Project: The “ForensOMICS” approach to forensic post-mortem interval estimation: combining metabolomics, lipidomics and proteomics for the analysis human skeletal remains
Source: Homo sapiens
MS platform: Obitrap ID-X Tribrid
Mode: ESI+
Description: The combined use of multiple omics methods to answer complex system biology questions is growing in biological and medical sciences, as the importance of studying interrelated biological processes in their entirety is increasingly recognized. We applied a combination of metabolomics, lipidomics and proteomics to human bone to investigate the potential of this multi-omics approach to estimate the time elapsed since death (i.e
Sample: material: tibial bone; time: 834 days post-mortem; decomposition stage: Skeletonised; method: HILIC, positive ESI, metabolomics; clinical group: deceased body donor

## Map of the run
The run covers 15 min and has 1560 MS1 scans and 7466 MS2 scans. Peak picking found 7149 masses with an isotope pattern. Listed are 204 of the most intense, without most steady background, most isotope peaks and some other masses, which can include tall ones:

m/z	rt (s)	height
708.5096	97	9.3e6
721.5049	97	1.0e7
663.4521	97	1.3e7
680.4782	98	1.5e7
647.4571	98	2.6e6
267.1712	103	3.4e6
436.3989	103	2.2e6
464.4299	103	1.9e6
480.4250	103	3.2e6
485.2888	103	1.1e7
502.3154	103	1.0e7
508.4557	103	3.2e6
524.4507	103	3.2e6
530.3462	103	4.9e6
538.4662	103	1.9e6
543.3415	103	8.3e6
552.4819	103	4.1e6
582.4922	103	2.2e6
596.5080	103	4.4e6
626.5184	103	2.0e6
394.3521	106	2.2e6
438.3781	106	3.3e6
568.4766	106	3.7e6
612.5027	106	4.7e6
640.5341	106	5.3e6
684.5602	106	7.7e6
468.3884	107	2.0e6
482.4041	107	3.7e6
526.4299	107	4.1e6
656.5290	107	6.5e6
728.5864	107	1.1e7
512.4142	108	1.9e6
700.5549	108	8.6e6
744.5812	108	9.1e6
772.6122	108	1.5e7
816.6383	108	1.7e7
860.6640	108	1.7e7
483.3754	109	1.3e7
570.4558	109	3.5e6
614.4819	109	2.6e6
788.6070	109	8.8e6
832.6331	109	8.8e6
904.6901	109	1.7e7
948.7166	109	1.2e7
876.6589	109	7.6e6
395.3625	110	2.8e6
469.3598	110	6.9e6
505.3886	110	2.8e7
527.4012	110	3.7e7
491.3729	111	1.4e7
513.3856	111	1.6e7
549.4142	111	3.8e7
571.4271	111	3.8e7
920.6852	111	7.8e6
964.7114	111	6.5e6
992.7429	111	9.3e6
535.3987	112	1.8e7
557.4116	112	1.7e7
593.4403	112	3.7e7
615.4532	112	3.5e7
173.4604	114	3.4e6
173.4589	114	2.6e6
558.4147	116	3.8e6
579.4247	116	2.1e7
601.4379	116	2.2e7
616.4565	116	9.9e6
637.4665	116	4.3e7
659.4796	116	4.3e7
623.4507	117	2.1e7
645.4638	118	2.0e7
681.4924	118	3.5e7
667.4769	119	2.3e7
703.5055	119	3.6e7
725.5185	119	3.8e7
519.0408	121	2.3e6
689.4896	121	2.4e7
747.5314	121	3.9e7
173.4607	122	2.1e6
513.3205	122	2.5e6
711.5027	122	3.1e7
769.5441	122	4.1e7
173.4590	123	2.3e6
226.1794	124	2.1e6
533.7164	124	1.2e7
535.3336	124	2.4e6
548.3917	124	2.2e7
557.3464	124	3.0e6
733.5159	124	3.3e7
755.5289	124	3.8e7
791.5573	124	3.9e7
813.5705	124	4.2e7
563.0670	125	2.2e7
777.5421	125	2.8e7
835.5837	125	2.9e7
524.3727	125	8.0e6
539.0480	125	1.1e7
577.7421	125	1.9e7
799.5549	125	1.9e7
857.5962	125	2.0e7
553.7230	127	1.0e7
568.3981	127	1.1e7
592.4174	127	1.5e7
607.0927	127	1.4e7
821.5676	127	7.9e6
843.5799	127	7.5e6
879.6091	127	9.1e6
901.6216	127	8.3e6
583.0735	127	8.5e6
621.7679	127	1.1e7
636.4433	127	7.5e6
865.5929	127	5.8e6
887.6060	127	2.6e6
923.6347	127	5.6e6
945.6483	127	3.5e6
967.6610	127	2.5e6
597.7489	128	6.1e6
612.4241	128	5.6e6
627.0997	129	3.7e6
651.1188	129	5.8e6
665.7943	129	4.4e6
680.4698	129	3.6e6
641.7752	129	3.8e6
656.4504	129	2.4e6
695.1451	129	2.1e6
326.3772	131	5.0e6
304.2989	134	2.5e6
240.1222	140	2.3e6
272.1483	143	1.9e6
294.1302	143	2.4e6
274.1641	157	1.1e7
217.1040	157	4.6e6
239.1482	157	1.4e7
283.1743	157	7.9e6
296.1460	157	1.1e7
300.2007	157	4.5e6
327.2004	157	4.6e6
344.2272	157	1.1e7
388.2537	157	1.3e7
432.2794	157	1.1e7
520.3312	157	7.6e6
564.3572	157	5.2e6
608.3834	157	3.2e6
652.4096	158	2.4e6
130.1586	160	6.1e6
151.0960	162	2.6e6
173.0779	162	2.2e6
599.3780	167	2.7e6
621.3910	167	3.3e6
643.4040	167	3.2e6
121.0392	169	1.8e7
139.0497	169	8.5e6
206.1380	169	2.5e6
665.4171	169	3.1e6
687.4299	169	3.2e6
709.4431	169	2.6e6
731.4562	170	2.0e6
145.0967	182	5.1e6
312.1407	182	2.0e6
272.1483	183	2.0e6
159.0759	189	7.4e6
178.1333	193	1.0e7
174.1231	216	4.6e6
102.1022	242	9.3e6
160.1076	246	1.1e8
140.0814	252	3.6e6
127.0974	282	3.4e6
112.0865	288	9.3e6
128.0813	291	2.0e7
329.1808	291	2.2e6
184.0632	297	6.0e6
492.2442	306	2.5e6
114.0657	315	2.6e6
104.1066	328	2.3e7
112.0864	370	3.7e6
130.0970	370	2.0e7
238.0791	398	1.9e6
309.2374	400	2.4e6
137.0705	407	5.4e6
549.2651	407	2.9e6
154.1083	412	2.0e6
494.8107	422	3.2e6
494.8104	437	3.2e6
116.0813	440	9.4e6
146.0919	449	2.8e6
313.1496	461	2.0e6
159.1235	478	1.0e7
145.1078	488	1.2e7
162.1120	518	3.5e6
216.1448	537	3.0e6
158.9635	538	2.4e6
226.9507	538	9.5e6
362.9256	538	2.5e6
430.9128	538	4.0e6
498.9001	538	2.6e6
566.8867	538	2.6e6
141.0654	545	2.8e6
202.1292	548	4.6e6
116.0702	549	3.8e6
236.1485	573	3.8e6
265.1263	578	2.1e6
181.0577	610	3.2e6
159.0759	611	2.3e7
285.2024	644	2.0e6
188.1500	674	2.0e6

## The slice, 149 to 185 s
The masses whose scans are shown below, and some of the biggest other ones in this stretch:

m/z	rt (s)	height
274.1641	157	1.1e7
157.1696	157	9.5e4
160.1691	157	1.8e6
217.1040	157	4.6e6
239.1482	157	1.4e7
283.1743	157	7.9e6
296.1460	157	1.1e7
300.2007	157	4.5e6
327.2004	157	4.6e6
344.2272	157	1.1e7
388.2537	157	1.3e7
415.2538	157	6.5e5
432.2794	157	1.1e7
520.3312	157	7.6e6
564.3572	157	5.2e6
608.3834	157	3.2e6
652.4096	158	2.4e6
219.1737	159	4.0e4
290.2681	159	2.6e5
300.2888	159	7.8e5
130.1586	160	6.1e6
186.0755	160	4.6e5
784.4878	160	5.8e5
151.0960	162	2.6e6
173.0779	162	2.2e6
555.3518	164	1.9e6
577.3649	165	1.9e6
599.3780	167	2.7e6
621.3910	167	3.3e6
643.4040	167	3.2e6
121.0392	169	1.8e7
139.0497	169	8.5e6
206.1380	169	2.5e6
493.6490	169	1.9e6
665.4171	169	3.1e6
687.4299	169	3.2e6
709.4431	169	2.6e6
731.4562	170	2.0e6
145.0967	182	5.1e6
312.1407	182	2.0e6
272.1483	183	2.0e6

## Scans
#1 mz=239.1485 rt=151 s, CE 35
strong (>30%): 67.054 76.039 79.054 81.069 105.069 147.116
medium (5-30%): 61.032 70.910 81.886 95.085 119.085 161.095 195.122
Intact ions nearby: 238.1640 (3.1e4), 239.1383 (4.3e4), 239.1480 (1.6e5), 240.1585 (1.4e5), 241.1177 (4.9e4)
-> Ion formula probably C10H23O6+. Another ion of the same compound would help confirm this.
Peak assignments:
- 67.054 C5H7+
- 79.054 C6H7+
- 81.069 C6H9+
- 95.085 C7H11+
- 105.069 C8H9+
- 119.085 C9H11+
- 195.122 C8H19O5+ (C2H4O lost)

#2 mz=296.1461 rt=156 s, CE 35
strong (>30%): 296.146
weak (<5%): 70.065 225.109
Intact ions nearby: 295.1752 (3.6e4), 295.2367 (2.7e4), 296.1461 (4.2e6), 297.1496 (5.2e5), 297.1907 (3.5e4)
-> Ion formula probably C13H23NNaO5+.
Peak assignments:
- 70.065 C4H8N+
- 225.109 C10H18NaO4+ (C3H5NO lost)
- 296.146 precursor

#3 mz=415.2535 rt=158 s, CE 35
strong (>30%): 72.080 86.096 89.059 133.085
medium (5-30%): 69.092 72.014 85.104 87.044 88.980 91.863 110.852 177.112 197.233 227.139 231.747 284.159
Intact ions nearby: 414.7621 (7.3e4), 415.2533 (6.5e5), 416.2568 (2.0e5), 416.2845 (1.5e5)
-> Likely formula C19H34N4O6 ([M+H]+, ion C19H35N4O6+). A better scan would help confirm this.
Peak assignments:
- 72.080 C4H10N+
- 86.096 C5H12N+
- 87.044 C4H7O2+
- 89.059 C4H9O2+
- 133.085 C6H13O3+
- 177.112 C8H17O4+
- 227.139 C11H19N2O3+ (C8H16N2O3 lost)
- 284.159 C13H22N3O4+ (C6H13NO2 lost)

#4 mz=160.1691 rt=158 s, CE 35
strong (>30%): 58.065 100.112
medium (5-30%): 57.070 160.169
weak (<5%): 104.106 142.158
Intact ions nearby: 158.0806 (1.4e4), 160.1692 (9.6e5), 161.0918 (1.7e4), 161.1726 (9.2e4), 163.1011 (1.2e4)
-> Likely formula C9H21NO ([M+H]+, ion C9H22NO+).
Peak assignments:
- 57.070 C4H9+ (C5H13NO lost)
- 58.065 C3H8N+ (C6H14O lost)
- 100.112 C6H14N+ (C3H8O lost)
- 142.158 C9H20N+ (H2O lost)
- 160.169 precursor
Candidates for C9H21NO [M+H]+, with the chance of each:
- 0.15 4-[butyl(methyl)amino]butan-2-ol, CCCCN(C)CCC(C)O (in silico)
- 0.85 none of these

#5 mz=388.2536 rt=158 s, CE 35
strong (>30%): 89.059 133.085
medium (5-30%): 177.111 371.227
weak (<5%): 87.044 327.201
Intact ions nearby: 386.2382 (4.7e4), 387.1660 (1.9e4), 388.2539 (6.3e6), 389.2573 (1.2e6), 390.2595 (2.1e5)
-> Octaethylene glycol, OCCOCCOCCOCCOCCOCCOCCOCCO or a close isomer (C16H34O9, [M+NH4]+). Class: Organooxygen compounds.
Peak assignments:
- 89.059 C4H9O2+
- 133.085 C6H13O3+
- 177.111 C8H17O4+
Candidates for C16H34O9 [M+NH4]+, with the chance of each:
- 0.45 Octaethylene glycol, OCCOCCOCCOCCOCCOCCOCCOCCO
- 0.55 none of these

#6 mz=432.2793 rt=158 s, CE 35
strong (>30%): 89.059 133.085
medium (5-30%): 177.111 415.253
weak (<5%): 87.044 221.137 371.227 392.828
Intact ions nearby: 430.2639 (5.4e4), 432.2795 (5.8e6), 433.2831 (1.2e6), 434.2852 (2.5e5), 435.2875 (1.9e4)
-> Appears at about the same time as scan 3, and the two masses fit one molecule, C19H34N4O6, as [M+H]+ there and [M+NH4]+ here. From this scan alone: Nonaethylene glycol, OCCOCCOCCOCCOCCOCCOCCOCCOCCO or a close isomer (C18H38O10, [M+NH4]+). Class: Organooxygen compounds.
Peak assignments:
- 87.044 C4H7O2+
- 89.059 C4H9O2+
- 133.085 C6H13O3+
- 177.111 C8H17O4+
- 415.253 C18H39O10+ (NH3 lost)
Candidates for C18H38O10 [M+NH4]+, with the chance of each:
- 0.44 Nonaethylene glycol, OCCOCCOCCOCCOCCOCCOCCOCCOCCO
- 0.56 none of these

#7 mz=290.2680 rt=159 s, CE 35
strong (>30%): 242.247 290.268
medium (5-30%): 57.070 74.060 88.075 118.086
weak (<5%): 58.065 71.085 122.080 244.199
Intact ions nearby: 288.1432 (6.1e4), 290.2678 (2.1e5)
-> Ion formula probably C16H36NO3+.
Peak assignments:
- 57.070 C4H9+
- 58.065 C3H8N+
- 71.085 C5H11+
- 74.060 C3H8NO+
- 88.075 C4H10NO+
- 118.086 C5H12NO2+ (C11H24O lost)
- 122.080 C4H12NO3+ (C12H24 lost)
- 242.247 C15H32NO+ (CH4O2 lost)
- 290.268 precursor

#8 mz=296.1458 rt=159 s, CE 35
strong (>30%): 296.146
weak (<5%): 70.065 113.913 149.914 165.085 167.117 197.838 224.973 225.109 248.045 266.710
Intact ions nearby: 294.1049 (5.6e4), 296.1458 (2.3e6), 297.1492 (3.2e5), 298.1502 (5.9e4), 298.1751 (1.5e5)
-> Ion formula probably C13H23NNaO5+. Another ion of the same compound would help confirm this.

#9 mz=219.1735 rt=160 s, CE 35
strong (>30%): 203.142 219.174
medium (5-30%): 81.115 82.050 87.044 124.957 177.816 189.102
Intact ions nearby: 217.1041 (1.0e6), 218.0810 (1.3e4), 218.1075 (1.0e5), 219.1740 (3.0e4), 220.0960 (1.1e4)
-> Ion formula probably C15H23O+.

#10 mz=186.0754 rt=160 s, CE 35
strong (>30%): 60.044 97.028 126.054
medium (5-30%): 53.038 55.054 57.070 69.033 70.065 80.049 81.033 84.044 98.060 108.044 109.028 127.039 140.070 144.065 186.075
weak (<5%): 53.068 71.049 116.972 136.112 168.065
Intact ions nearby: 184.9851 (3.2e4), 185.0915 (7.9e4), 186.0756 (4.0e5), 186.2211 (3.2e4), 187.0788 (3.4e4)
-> Ion formula C8H12NO4+; adduct and structure open.
Peak assignments:
- 53.038 C4H5+ (C4H7NO4 lost)
- 55.054 C4H7+ (C4H5NO4 lost)
- 57.070 C4H9+ (C4H3NO4 lost)
- 60.044 C2H6NO+ (C6H6O3 lost)
- 69.033 C4H5O+ (C4H7NO3 lost)
- 70.065 C4H8N+ (C4H4O4 lost)
- 80.049 C5H6N+ (C3H6O4 lost)
- 81.033 C5H5O+ (C3H7NO3 lost)
- 84.044 C4H6NO+ (C4H6O3 lost)
- 97.028 C5H5O2+ (C3H7NO2 lost)
- 98.060 C5H8NO+ (C3H4O3 lost)
- 108.044 C6H6NO+ (C2H6O3 lost)
- 109.028 C6H5O2+ (C2H7NO2 lost)
- 126.054 C6H8NO2+ (C2H4O2 lost)
- 127.039 C6H7O3+ (C2H5NO lost)
- 140.070 C7H10NO2+ (CH2O2 lost)
- 144.065 C6H10NO3+ (C2H2O lost)
- 168.065 C8H10NO3+ (H2O lost)
- 186.075 precursor

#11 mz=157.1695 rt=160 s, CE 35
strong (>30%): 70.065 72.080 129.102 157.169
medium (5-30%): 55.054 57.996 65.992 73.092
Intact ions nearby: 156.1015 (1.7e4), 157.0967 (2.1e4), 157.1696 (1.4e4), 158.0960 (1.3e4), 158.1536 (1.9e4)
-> Ion formula probably C9H21N2+. The spectrum may be mixed.

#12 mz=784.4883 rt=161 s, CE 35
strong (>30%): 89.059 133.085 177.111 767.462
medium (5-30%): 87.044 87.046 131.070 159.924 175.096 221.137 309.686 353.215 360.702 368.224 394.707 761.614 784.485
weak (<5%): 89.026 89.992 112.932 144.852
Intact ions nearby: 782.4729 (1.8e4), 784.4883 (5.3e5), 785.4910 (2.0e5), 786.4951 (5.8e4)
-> Likely HO-PEG17-OH, OCCOCCOCCOCCOCCOCCOCCOCCOCCOCCOCCOCCOCCOCCOCCOCCOCCO (C34H70O18, [M+NH4]+). Class: Organooxygen compounds.
Peak assignments:
- 87.044 C4H7O2+
- 89.059 C4H9O2+
- 131.070 C6H11O3+
- 133.085 C6H13O3+
- 175.096 C8H15O4+
- 177.111 C8H17O4+
- 221.137 C10H21O5+
- 353.215 C16H33O8+
- 767.462 C34H71O18+ (NH3 lost)
- 784.485 precursor
Candidates for C34H70O18 [M+NH4]+, with the chance of each:
- 0.84 HO-PEG17-OH, OCCOCCOCCOCCOCCOCCOCCOCCOCCOCCOCCOCCOCCOCCOCCOCCOCCO
- 0.16 none of these

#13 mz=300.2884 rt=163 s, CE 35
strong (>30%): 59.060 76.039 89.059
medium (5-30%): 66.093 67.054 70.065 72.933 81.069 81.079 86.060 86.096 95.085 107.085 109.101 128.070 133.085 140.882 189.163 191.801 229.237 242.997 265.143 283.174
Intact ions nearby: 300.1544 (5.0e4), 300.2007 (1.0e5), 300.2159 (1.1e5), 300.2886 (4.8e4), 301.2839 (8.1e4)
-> Ion formula C18H38NO2+; adduct and structure open. A better scan would help confirm this. The spectrum may be mixed.

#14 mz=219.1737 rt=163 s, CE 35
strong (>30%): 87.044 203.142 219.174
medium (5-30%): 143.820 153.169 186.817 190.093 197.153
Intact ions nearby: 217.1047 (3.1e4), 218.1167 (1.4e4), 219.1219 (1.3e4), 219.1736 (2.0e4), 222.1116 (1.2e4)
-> Ion formula probably C15H23O+. Much of the strong signal is not assigned to this ion.

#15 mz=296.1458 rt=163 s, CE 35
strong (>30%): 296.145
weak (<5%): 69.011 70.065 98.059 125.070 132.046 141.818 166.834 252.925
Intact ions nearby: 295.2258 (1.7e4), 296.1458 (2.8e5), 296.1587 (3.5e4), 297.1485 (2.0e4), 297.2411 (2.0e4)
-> Ion formula probably C13H23NNaO5+. Another ion of the same compound would help confirm this.

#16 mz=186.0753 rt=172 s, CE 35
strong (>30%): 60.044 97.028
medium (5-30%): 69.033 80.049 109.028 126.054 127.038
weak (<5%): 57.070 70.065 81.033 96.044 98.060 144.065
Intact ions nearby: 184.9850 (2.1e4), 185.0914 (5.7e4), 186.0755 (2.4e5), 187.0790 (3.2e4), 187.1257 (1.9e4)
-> Ion formula C8H12NO4+; adduct and structure open.
Peak assignments:
- 60.044 C2H6NO+ (C6H6O3 lost)
- 69.033 C4H5O+ (C4H7NO3 lost)
- 80.049 C5H6N+ (C3H6O4 lost)
- 81.033 C5H5O+ (C3H7NO3 lost)
- 97.028 C5H5O2+ (C3H7NO2 lost)
- 109.028 C6H5O2+ (C2H7NO2 lost)
- 126.054 C6H8NO2+ (C2H4O2 lost)
- 127.038 C6H7O3+ (C2H5NO lost)

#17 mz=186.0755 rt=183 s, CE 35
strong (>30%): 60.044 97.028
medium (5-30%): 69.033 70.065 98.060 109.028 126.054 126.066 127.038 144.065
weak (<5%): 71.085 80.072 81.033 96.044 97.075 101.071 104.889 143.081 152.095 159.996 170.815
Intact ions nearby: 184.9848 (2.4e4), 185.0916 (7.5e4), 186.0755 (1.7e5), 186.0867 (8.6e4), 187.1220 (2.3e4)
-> Ion formula C8H12NO4+; adduct and structure open.
Peak assignments:
- 60.044 C2H6NO+ (C6H6O3 lost)
- 69.033 C4H5O+ (C4H7NO3 lost)
- 70.065 C4H8N+ (C4H4O4 lost)
- 97.028 C5H5O2+ (C3H7NO2 lost)
- 98.060 C5H8NO+ (C3H4O3 lost)
- 109.028 C6H5O2+ (C2H7NO2 lost)
- 126.054 C6H8NO2+ (C2H4O2 lost)
- 127.038 C6H7O3+ (C2H5NO lost)
- 144.065 C6H10NO3+ (C2H2O lost)

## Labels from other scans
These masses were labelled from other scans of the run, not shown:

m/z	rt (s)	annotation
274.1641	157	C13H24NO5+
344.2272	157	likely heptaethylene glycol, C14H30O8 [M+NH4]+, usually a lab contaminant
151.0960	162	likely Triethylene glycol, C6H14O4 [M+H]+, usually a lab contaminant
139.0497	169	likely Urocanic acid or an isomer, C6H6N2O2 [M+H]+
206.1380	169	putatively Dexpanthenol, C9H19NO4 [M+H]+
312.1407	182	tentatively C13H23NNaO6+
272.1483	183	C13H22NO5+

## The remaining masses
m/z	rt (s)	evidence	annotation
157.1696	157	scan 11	tentatively C9H21N2+ (the spectrum may be mixed)
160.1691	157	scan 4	probably C9H21NO [M+H]+
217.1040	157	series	probably a PEG-type polymer or detergent, one of a series 44.026 Da apart in neutral mass
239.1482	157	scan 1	tentatively C10H23O6+, in a PEG-type series, so probably a contaminant
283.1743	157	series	probably a PEG-type polymer or detergent, one of a series 44.026 Da apart in neutral mass
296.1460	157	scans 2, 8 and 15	tentatively C13H23NNaO5+
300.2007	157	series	probably a PEG-type polymer or detergent, one of a series 44.026 Da apart in neutral mass
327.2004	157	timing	probably [M+H]+ of the molecule that gives 344.2272 (likely heptaethylene glycol), usually a lab contaminant
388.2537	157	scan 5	Octaethylene glycol or an isomer, C16H34O9 [M+NH4]+, usually a lab contaminant
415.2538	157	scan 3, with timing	probably C19H34N4O6 [M+H]+, though it may just be [M+H]+ of the molecule that gives 432.2794 (Nonaethylene glycol or an isomer), usually a lab contaminant
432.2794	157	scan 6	Nonaethylene glycol or an isomer, C18H38O10 [M+NH4]+, usually a lab contaminant
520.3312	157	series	probably a PEG-type polymer or detergent, one of a series 44.026 Da apart in neutral mass
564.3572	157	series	probably a PEG-type polymer or detergent, one of a series 44.026 Da apart in neutral mass
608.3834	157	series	probably a PEG-type polymer or detergent, one of a series 44.026 Da apart in neutral mass
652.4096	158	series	probably a PEG-type polymer or detergent, one of a series 44.026 Da apart in neutral mass
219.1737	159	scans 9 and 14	tentatively C15H23O+
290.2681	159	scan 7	tentatively C16H36NO3+
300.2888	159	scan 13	probably C18H38NO2+ (the spectrum may be mixed)
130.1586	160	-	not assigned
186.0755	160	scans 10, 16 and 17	C8H12NO4+
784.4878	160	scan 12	likely HO-PEG17-OH, C34H70O18 [M+NH4]+, usually a lab contaminant
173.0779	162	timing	probably [M+Na]+ of the molecule that gives 151.0960 (likely Triethylene glycol), usually a lab contaminant
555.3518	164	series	probably a PEG-type polymer or detergent, one of a series 44.026 Da apart in neutral mass
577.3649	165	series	probably a PEG-type polymer or detergent, one of a series 44.026 Da apart in neutral mass
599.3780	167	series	probably a PEG-type polymer or detergent, one of a series 44.026 Da apart in neutral mass
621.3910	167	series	probably a PEG-type polymer or detergent, one of a series 44.026 Da apart in neutral mass
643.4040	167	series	probably a PEG-type polymer or detergent, one of a series 44.026 Da apart in neutral mass
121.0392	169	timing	probably [M+H-H2O]+ of the molecule that gives 139.0497 (likely Urocanic acid or an isomer)
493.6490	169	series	probably a PEG-type polymer or detergent, one of a series 44.026 Da apart in neutral mass
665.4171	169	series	probably a PEG-type polymer or detergent, one of a series 44.026 Da apart in neutral mass
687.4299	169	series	probably a PEG-type polymer or detergent, one of a series 44.026 Da apart in neutral mass
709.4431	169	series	probably a PEG-type polymer or detergent, one of a series 44.026 Da apart in neutral mass
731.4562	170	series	probably a PEG-type polymer or detergent, one of a series 44.026 Da apart in neutral mass
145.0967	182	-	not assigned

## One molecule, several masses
- At 157 s, 2 masses probably come from one molecule, likely heptaethylene glycol (C14H30O8), usually a lab contaminant: 344.2272 [M+NH4]+ and 327.2004 [M+H]+.
- At 162 s, 2 masses probably come from one molecule, likely Triethylene glycol (C6H14O4), usually a lab contaminant: 151.0960 [M+H]+ and 173.0779 [M+Na]+.
- At 169 s, 2 masses probably come from one molecule, likely Urocanic acid or an isomer (C6H6N2O2): 139.0497 [M+H]+ and 121.0392 [M+H-H2O]+.